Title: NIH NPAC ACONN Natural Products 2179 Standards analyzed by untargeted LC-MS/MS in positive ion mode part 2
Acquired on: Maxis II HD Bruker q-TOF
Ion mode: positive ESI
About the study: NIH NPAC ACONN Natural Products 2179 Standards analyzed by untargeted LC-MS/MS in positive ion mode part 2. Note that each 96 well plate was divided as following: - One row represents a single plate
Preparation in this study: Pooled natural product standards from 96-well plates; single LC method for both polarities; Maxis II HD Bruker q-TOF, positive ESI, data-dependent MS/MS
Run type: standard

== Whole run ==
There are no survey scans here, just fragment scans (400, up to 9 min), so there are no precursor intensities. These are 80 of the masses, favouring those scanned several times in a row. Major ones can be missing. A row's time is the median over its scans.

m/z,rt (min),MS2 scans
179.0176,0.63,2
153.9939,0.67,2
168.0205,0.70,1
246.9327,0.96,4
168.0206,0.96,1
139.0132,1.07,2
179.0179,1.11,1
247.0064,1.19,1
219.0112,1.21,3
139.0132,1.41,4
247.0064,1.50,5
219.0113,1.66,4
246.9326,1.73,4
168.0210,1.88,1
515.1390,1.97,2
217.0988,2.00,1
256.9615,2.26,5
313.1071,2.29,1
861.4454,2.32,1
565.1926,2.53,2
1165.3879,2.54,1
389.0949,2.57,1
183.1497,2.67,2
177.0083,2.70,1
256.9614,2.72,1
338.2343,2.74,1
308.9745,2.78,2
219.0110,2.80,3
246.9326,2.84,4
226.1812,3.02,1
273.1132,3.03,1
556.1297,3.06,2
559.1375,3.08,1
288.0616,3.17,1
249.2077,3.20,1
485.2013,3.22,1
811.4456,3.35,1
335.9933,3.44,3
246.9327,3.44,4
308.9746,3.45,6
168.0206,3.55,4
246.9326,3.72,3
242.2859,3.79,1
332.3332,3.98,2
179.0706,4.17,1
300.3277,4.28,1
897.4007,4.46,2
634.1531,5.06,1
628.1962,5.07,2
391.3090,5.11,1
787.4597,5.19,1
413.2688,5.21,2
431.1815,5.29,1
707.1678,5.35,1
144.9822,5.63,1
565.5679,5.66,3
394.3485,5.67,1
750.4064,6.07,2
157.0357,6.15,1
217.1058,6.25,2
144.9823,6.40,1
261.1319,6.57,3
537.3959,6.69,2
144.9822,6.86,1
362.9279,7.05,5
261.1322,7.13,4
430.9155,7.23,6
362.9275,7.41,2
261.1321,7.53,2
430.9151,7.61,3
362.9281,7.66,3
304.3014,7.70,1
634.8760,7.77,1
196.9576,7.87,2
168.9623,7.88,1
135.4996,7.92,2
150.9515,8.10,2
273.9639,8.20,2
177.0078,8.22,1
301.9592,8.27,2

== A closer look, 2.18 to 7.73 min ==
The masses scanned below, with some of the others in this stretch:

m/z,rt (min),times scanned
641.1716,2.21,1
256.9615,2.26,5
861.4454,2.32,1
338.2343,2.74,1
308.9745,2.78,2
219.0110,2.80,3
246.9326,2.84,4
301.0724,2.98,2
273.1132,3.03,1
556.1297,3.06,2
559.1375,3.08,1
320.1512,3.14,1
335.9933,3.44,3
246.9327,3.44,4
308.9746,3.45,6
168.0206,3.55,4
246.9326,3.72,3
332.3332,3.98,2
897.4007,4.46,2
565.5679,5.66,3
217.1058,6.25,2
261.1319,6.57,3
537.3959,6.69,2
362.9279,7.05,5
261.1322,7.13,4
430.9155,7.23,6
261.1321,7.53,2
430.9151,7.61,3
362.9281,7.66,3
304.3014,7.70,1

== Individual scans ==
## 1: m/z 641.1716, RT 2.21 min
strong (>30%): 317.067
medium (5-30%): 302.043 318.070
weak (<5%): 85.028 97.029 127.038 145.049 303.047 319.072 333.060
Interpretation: Composition C28H33O17+; not identified further. Class: Flavonoids.

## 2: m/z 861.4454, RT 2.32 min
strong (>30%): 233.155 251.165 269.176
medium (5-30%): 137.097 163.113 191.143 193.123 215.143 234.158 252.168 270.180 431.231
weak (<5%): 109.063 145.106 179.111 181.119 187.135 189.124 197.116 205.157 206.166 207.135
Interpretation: Composition C42H69O18+; not identified further.

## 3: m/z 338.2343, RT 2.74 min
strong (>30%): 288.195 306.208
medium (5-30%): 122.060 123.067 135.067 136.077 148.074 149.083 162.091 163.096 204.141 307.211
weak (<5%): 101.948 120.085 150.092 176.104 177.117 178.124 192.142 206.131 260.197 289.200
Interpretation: C19H32NO4+; most likely C19H31NO4 as [M+H]+. No structure assigned.

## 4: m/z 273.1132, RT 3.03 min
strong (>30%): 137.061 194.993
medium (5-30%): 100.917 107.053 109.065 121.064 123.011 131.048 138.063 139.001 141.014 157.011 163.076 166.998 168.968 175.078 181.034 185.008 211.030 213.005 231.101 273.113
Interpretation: Composition C16H17O4+; not identified further.

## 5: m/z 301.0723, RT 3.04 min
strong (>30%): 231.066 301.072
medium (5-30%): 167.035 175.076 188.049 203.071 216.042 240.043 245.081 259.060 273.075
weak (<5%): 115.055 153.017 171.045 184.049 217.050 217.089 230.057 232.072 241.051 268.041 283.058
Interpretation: Composition C16H13O6+; not identified further.

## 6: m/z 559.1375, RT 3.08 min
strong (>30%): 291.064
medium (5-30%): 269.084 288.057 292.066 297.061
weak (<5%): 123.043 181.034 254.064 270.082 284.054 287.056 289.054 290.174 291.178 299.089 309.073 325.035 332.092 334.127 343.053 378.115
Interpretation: Composition C32H24NaO8+; not identified further.

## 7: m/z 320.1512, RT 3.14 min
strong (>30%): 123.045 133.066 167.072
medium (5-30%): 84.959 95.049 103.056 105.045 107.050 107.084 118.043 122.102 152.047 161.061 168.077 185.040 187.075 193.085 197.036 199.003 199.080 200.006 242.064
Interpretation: Composition C17H22NO5+; not identified further.

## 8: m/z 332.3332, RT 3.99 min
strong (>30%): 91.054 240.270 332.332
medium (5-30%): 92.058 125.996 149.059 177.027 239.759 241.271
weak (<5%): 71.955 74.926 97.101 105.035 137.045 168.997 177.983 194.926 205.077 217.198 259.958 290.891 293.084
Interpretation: Composition C23H42N+; not identified further. Class: Benzene and substituted derivatives.

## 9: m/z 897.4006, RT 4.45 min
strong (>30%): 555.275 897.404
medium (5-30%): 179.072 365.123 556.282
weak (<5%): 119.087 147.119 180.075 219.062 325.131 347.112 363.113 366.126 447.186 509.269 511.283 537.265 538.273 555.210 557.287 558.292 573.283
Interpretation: C49H62NaO14+; most likely C49H62O14 as [M+Na]+. No structure assigned.

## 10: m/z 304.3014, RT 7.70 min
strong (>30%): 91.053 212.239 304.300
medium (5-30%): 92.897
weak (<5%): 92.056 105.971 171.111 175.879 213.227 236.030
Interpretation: [M]+ of C21H38N: Benzododecinium, CCCCCCCCCCCC[N+](C)(C)Cc1ccccc1, or an isomer much like it. Class: Benzene and substituted derivatives.
Ranked candidates for C21H38N [M]+: Benzododecinium, CCCCCCCCCCCC[N+](C)(C)Cc1ccccc1: 0.48; something else: 0.52

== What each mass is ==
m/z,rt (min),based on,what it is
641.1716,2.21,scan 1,C28H33O17+
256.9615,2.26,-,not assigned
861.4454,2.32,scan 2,C42H69O18+
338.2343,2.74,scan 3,probably C19H31NO4 [M+H]+
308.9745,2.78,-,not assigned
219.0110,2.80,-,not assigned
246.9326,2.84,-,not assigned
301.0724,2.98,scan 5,C16H13O6+
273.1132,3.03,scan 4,C16H17O4+
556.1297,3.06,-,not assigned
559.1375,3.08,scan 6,C32H24NaO8+
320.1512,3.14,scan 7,C17H22NO5+
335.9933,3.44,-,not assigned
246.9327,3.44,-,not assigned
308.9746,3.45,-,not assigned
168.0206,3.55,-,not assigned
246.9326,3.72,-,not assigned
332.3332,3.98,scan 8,C23H42N+
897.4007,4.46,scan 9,probably C49H62O14 [M+Na]+
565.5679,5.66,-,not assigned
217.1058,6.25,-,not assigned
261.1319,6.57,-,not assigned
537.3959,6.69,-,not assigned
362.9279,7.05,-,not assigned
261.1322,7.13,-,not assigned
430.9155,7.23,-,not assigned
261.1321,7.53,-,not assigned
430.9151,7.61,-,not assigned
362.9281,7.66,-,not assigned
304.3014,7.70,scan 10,"Benzododecinium or an isomer, C21H38N [M]+, usually a lab contaminant"